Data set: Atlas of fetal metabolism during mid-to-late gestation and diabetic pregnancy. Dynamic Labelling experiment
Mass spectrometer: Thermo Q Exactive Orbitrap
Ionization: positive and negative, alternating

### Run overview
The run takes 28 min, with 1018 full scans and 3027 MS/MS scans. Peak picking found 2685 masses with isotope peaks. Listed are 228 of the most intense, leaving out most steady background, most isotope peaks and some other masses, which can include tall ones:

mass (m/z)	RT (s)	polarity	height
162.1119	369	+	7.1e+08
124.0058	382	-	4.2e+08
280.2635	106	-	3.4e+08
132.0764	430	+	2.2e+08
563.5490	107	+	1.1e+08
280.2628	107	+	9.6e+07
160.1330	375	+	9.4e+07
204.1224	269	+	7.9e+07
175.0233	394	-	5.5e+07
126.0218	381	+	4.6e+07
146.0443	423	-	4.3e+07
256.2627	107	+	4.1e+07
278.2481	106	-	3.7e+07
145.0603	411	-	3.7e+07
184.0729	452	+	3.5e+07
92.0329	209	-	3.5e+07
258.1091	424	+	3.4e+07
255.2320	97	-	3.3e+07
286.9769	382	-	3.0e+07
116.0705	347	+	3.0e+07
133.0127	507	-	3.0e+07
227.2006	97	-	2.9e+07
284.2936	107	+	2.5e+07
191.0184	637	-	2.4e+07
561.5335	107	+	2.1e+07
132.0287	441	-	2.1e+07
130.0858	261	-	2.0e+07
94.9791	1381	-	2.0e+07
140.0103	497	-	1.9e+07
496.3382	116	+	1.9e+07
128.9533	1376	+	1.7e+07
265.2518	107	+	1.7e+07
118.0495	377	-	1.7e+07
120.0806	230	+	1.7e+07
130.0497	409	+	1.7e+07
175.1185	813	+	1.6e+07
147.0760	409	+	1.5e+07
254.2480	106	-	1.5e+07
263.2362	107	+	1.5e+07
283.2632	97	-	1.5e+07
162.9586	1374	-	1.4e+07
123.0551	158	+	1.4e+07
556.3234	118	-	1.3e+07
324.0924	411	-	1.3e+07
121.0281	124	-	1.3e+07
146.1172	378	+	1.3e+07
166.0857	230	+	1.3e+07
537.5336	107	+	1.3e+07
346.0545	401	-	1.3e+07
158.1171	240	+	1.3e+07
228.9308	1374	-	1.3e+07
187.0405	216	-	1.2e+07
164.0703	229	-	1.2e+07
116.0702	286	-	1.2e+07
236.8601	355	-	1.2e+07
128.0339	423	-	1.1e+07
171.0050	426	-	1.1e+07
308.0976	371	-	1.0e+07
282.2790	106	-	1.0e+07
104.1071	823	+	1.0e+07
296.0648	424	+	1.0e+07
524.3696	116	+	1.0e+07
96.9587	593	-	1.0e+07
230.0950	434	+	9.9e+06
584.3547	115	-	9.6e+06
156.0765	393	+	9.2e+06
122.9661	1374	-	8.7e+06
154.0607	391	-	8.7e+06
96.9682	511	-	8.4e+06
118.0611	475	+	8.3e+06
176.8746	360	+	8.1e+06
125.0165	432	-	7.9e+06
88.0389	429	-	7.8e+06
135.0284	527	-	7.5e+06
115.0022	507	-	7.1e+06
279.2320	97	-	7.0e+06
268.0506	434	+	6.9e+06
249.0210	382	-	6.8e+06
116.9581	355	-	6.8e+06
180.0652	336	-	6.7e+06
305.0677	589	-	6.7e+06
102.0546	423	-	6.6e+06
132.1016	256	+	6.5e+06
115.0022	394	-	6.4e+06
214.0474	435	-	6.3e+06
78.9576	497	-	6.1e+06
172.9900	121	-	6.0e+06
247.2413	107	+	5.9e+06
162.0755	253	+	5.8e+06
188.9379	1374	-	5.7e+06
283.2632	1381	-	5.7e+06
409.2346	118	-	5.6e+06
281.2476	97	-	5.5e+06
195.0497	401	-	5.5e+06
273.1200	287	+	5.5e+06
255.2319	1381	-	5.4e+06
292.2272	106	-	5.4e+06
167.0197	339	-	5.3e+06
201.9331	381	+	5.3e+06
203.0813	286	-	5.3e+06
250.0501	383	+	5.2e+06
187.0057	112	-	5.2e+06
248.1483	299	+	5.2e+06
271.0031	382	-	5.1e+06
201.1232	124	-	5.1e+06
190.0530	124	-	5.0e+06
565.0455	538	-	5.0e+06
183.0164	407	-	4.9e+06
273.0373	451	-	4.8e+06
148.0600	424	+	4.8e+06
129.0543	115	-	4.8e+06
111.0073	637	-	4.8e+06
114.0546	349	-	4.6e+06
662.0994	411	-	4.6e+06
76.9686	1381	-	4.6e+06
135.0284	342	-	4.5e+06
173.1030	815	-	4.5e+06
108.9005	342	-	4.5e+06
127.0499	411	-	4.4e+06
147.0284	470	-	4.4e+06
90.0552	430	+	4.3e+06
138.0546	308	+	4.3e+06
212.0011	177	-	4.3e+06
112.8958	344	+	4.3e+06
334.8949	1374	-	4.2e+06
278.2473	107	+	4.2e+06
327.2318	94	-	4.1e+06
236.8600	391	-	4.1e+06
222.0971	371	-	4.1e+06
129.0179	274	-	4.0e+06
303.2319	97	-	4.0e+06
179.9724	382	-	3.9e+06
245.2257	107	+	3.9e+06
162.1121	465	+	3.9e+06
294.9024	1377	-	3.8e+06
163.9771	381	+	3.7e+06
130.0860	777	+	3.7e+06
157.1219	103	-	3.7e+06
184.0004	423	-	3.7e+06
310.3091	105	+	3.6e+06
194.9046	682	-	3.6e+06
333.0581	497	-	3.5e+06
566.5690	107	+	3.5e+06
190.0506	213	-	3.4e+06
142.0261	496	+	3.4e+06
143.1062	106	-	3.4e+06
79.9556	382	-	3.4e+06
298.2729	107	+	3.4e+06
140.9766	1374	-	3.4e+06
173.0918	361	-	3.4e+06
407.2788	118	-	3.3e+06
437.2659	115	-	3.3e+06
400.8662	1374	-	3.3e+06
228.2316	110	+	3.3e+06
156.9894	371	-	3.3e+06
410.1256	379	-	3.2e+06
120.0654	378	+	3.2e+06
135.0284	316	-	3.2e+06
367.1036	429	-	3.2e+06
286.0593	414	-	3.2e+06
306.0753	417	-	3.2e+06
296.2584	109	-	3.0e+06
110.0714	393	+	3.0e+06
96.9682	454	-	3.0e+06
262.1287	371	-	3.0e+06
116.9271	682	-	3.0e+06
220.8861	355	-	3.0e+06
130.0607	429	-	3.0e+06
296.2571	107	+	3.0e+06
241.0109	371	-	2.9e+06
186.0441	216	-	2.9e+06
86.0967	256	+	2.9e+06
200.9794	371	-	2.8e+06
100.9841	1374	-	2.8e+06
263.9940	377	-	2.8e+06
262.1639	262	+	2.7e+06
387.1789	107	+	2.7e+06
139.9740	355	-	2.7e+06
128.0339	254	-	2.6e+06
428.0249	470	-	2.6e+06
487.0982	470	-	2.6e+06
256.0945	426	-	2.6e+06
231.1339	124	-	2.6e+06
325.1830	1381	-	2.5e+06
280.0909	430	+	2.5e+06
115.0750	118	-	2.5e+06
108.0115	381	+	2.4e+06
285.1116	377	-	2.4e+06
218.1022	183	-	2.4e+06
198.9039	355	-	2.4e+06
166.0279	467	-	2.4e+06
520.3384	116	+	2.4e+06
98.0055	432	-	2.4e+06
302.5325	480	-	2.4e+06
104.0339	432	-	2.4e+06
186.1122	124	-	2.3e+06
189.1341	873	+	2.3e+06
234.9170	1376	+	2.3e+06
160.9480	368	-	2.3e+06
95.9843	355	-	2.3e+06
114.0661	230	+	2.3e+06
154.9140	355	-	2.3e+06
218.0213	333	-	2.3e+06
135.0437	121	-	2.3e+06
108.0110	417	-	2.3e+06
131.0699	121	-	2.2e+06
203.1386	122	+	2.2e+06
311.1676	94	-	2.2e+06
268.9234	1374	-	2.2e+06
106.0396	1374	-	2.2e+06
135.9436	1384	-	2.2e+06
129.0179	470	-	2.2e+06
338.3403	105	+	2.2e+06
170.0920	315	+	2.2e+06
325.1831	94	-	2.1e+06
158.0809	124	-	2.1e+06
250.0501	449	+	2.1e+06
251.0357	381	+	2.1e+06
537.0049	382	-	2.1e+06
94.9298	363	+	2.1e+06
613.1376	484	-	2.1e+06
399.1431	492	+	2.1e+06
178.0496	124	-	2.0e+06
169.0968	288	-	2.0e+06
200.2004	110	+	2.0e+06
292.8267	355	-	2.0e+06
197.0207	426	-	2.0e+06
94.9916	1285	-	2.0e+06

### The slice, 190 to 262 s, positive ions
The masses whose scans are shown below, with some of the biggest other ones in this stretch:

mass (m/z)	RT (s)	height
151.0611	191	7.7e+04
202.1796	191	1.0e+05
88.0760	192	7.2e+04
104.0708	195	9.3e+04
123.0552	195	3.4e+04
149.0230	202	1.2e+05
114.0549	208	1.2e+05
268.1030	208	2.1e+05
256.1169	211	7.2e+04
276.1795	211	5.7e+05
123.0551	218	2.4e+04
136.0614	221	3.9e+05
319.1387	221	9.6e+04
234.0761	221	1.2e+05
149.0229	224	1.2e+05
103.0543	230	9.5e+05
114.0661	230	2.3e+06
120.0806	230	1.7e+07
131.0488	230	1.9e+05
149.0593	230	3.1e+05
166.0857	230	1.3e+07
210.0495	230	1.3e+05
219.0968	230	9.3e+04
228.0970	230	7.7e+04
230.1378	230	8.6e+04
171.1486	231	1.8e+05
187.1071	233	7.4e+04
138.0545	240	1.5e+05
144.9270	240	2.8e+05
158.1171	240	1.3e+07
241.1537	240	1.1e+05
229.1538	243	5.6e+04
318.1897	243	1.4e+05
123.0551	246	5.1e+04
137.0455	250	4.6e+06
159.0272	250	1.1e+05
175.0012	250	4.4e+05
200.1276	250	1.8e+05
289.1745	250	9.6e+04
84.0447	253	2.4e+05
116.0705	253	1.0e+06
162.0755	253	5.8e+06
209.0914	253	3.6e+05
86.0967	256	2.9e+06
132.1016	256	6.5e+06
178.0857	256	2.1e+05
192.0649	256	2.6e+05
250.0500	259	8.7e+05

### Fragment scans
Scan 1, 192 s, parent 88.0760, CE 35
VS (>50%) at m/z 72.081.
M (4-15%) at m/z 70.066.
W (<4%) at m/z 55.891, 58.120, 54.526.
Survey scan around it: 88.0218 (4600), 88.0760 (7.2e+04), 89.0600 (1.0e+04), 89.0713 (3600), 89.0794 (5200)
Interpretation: Ion formula C4H10NO+; adduct and structure open. A better scan would help confirm this.

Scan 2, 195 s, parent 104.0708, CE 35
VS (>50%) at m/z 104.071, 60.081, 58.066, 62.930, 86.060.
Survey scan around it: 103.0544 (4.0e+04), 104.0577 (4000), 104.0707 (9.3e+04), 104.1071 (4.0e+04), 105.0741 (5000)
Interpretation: Precursor loses H2O to 86.060, CO2 to 60.081, CH2O2 to 58.066. Ion formula C4H10NO2+; adduct and structure open.
Candidates for C4H6O2 [M+NH4]+, with the chance of each:
27% gamma-Butyrolactone, O=C1CCCO1
73% other

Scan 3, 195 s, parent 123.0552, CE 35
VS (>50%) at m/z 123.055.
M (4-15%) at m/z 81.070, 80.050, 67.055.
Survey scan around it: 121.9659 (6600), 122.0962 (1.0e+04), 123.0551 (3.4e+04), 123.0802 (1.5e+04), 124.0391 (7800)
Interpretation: Precursor loses HNCO to 80.050. Ion formula C6H7N2O+; adduct and structure open. Likely class: Pyridines and derivatives. A better scan would help confirm this.

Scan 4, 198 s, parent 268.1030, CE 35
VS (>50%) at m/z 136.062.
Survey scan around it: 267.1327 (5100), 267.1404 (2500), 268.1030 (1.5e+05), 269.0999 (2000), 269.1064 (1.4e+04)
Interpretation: Precursor loses C5H8O4 to 136.062. [M+H]+ of C10H13N5O4; probably Adenosine, Nc1ncnc2c1ncn2C1OC(CO)C(O)C1O or a near isomer. A better scan would help confirm this.
Candidates for C10H13N5O4 [M+H]+, with the chance of each:
44% Adenosine, Nc1ncnc2c1ncn2C1OC(CO)C(O)C1O
56% other

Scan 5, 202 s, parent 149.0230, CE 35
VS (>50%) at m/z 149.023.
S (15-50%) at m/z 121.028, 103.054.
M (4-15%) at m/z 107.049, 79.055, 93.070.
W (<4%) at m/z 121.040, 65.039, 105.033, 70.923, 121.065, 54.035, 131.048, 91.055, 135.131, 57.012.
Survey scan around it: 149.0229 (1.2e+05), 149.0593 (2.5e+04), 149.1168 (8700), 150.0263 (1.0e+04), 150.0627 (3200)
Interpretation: Precursor loses CO to 121.028, CO2 to 105.033. Fragment formulas: 121.028 C7H5O2+, 105.033 C7H5O+, 65.039 C5H5+. Ion formula C8H5O3+; adduct and structure open.

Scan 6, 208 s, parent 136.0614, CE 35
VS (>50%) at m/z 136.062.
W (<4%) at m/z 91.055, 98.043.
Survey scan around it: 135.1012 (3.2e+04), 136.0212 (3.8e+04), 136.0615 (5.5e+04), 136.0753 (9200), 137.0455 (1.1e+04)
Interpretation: Ion formula C5H6N5+; adduct and structure open. A better scan would help confirm this.

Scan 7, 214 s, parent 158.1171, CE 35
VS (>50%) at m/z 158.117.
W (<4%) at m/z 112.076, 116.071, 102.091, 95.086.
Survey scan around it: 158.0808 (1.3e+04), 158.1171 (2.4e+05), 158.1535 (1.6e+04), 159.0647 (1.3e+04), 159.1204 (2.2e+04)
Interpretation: Precursor loses C3H6 to 116.071, C2H6O to 112.076. Assigned product ions: 116.071 C5H10NO2+, 112.076 C6H10NO+, 102.091 C5H12NO+, 95.086 C7H11+. Ion C8H16NO2+, likely [M+H]+ of C8H15NO2; structure open.

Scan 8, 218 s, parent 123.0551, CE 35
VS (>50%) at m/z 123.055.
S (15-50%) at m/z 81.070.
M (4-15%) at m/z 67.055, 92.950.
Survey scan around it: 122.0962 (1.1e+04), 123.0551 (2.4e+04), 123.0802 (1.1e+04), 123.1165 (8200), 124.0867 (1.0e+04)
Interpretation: Ion formula C6H7N2O+; adduct and structure open. A better scan would help confirm this. The spectrum may be mixed.

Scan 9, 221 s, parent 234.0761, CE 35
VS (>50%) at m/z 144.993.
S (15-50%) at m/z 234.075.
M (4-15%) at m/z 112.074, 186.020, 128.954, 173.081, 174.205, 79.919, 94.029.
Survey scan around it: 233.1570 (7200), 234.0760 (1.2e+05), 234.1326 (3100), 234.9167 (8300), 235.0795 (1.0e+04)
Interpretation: Tentatively C[N+](C)(CCO)CCCS(=O)(=O)[O-] (C7H17NO4S, [M+Na]+).
Candidates for C7H17NO4S [M+Na]+, with the chance of each:
51% C[N+](C)(CCO)CCCS(=O)(=O)[O-]
49% other

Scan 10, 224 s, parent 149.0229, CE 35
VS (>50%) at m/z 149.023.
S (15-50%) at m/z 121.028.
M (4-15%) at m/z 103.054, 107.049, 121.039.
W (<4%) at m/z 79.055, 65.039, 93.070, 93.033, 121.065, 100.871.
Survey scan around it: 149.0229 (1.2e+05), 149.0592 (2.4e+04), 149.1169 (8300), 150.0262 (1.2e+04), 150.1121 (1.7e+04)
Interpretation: Precursor loses CO to 121.028. Peaks explained: 121.028 C7H5O2+, 93.033 C6H5O+, 65.039 C5H5+. Ion formula C8H5O3+; adduct and structure open.

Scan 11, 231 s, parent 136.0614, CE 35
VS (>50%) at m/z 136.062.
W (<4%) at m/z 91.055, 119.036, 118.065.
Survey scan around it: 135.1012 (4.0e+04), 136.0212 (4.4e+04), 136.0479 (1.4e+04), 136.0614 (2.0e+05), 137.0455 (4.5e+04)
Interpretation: Precursor loses NH3 to 119.036. Best ion formula, uncertain: C5H6N5+.

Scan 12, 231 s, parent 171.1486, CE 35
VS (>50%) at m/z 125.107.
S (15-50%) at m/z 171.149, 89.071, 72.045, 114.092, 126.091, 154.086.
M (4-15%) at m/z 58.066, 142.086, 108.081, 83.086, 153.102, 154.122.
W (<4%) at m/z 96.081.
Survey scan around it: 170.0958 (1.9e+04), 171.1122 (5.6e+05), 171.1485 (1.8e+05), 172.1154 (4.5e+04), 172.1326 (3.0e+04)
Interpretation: Precursor loses C2H6O to 125.107. Assigned ions: 126.091 C7H12NO+, 125.107 C7H13N2+, 114.092 C6H12NO+, 89.071 C3H9N2O+, 72.045 C3H6NO+, 58.066 C3H8N+. Ion C9H19N2O+, likely [M+H]+ of C9H18N2O; structure open. The spectrum may be mixed.

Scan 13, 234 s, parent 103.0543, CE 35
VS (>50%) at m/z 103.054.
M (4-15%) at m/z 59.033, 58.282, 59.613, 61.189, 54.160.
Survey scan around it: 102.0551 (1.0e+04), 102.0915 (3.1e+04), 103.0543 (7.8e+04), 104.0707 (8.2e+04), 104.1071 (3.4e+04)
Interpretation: Ion formula C8H7+; adduct and structure open. A better scan would help confirm this.

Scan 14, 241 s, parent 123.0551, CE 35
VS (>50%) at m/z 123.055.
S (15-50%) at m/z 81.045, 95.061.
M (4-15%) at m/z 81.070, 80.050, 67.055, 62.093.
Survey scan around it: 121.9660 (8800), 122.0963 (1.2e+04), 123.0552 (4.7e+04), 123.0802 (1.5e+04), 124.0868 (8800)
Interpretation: Precursor loses CO to 95.061, C2H2O to 81.045, HNCO to 80.050. Likely imidazole propionate, O=C(O)CCc1c[nH]cn1 (C6H8N2O2, [M+H-H2O]+). Likely class: Azoles.
Candidates for C6H8N2O2 [M+H-H2O]+, with the chance of each:
76% imidazole propionate, O=C(O)CCc1c[nH]cn1
24% other

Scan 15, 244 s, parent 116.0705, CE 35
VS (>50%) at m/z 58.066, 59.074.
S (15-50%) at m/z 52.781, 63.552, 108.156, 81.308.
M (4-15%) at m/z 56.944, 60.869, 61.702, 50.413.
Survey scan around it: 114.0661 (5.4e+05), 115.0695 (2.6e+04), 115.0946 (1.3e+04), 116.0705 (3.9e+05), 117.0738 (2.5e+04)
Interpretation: Ion formula C5H10NO2+; adduct and structure open.

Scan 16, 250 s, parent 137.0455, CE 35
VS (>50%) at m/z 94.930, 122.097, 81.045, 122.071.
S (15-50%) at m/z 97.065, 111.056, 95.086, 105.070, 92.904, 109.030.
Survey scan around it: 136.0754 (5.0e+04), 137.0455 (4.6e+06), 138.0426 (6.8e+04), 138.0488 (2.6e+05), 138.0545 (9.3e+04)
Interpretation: Best ion formula, uncertain: C5H5N4O+. Some main peaks are unassigned, so the spectrum may be mixed.

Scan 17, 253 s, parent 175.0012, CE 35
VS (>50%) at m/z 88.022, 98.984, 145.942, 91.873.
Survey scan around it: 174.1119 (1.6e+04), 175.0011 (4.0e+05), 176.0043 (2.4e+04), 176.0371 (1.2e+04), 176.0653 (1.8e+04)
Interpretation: Appears at about the same time as scan 16, and the two masses fit one molecule, C5H4N4O, as [M+H]+ there and [M+K]+ here. From this scan alone: Reads as inorganic or metal-containing ion.

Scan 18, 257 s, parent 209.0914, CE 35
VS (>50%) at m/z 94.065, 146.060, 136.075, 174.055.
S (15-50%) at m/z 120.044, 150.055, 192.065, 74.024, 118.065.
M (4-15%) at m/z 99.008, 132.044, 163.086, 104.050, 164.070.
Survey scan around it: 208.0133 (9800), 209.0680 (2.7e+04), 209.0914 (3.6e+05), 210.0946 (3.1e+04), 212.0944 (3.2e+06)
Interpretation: Assigned ions: 174.055 C10H8NO2+, 150.055 C8H8NO2+, 146.060 C9H8NO+, 136.075 C8H10NO+, 120.044 C7H6NO+, 94.065 C6H8N+. Kynurenine, C10H12N2O3, [M+H]+, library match (level 2). SMILES Nc1ccccc1C(=O)CC(N)C(=O)O

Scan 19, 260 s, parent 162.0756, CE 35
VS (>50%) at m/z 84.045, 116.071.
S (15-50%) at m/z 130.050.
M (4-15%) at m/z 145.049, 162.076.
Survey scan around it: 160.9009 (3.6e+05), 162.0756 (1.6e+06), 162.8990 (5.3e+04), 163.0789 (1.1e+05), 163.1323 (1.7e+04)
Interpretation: Peaks explained: 130.050 C5H8NO3+, 116.071 C5H10NO2+, 84.045 C4H6NO+. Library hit: Glutamic acid gamma methyl ester; C6H11NO4; [M+H]+; COC(=O)CCC(N)C(=O)O. No standard was run, so an isomer is possible.

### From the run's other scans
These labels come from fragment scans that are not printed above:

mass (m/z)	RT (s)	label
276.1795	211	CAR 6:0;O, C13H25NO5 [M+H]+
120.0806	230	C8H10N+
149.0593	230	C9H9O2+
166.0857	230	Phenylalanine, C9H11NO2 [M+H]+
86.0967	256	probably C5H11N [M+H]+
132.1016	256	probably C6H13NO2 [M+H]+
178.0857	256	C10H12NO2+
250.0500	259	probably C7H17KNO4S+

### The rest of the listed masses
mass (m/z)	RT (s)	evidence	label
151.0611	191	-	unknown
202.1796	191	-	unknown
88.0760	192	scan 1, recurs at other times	probably C4H10NO+ (perhaps background, or a peak's tail)
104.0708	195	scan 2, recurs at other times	C4H10NO2+ (perhaps background, or a peak's tail)
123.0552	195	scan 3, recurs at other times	probably C6H7N2O+ (perhaps background, or a peak's tail)
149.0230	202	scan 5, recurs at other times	probably C8H5O3+ (perhaps background, or a peak's tail)
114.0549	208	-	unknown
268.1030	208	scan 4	likely Adenosine or an isomer, C10H13N5O4 [M+H]+
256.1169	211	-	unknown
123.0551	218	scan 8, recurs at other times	probably C6H7N2O+ (the spectrum may be mixed) (perhaps background, or a peak's tail)
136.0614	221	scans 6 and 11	probably C5H6N5+
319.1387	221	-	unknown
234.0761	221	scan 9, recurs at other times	tentatively C[N+](C)(CCO)CCCS(=O)(=O)[O-], C7H17NO4S [M+Na]+, usually a lab contaminant (perhaps background, or a peak's tail)
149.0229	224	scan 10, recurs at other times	probably C8H5O3+ (perhaps background, or a peak's tail)
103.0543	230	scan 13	probably C8H7+
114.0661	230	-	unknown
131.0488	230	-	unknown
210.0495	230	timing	probably [M+2Na-H]+ of the molecule that gives 166.0857 (Phenylalanine)
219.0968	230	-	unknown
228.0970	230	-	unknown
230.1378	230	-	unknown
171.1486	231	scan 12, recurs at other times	probably C9H18N2O [M+H]+ (the spectrum may be mixed) (perhaps background, or a peak's tail)
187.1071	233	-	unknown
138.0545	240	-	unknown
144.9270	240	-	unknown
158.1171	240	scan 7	probably C8H15NO2 [M+H]+
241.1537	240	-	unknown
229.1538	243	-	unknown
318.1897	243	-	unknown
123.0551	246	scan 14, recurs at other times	likely imidazole propionate, C6H8N2O2 [M+H-H2O]+ (perhaps background, or a peak's tail)
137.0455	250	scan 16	tentatively C5H5N4O+ (the spectrum may be mixed), which with 159.0272 and 175.0012 fits [M+H]+ of C5H4N4O
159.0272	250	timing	probably [M+Na]+ of the molecule that gives 137.0455 (tentatively C5H4N4O)
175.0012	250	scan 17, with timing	probably [M+K]+ of the molecule that gives 137.0455 (tentatively C5H4N4O)
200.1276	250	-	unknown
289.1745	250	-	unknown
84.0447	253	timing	probably an in-source fragment of the molecule that gives 162.0755 (putatively Glutamic acid gamma methyl ester)
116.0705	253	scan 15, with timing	C5H10NO2+, probably an in-source fragment of the molecule that gives 162.0755 (putatively Glutamic acid gamma methyl ester)
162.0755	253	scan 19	putatively Glutamic acid gamma methyl ester, C6H11NO4 [M+H]+
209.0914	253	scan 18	putatively Kynurenine, C10H12N2O3 [M+H]+
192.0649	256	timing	probably [M+H-NH3]+ of the molecule that gives 209.0914 (putatively Kynurenine)

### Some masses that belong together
- At 230 s, 2 masses probably come from one molecule, Phenylalanine (C9H11NO2): 166.0857 [M+H]+ and 210.0495 [M+2Na-H]+.
- At 250 s, 3 masses probably come from one molecule, C5H4N4O: 137.0455 [M+H]+, 159.0272 [M+Na]+ and 175.0012 [M+K]+.
- At 253 s, 3 masses probably come from one molecule, putatively Glutamic acid gamma methyl ester (C6H11NO4): 162.0755 [M+H]+, 84.0447 fragment and 116.0705 fragment.
- At 253 s, 2 masses probably come from one molecule, putatively Kynurenine (C10H12N2O3): 209.0914 [M+H]+ and 192.0649 [M+H-NH3]+.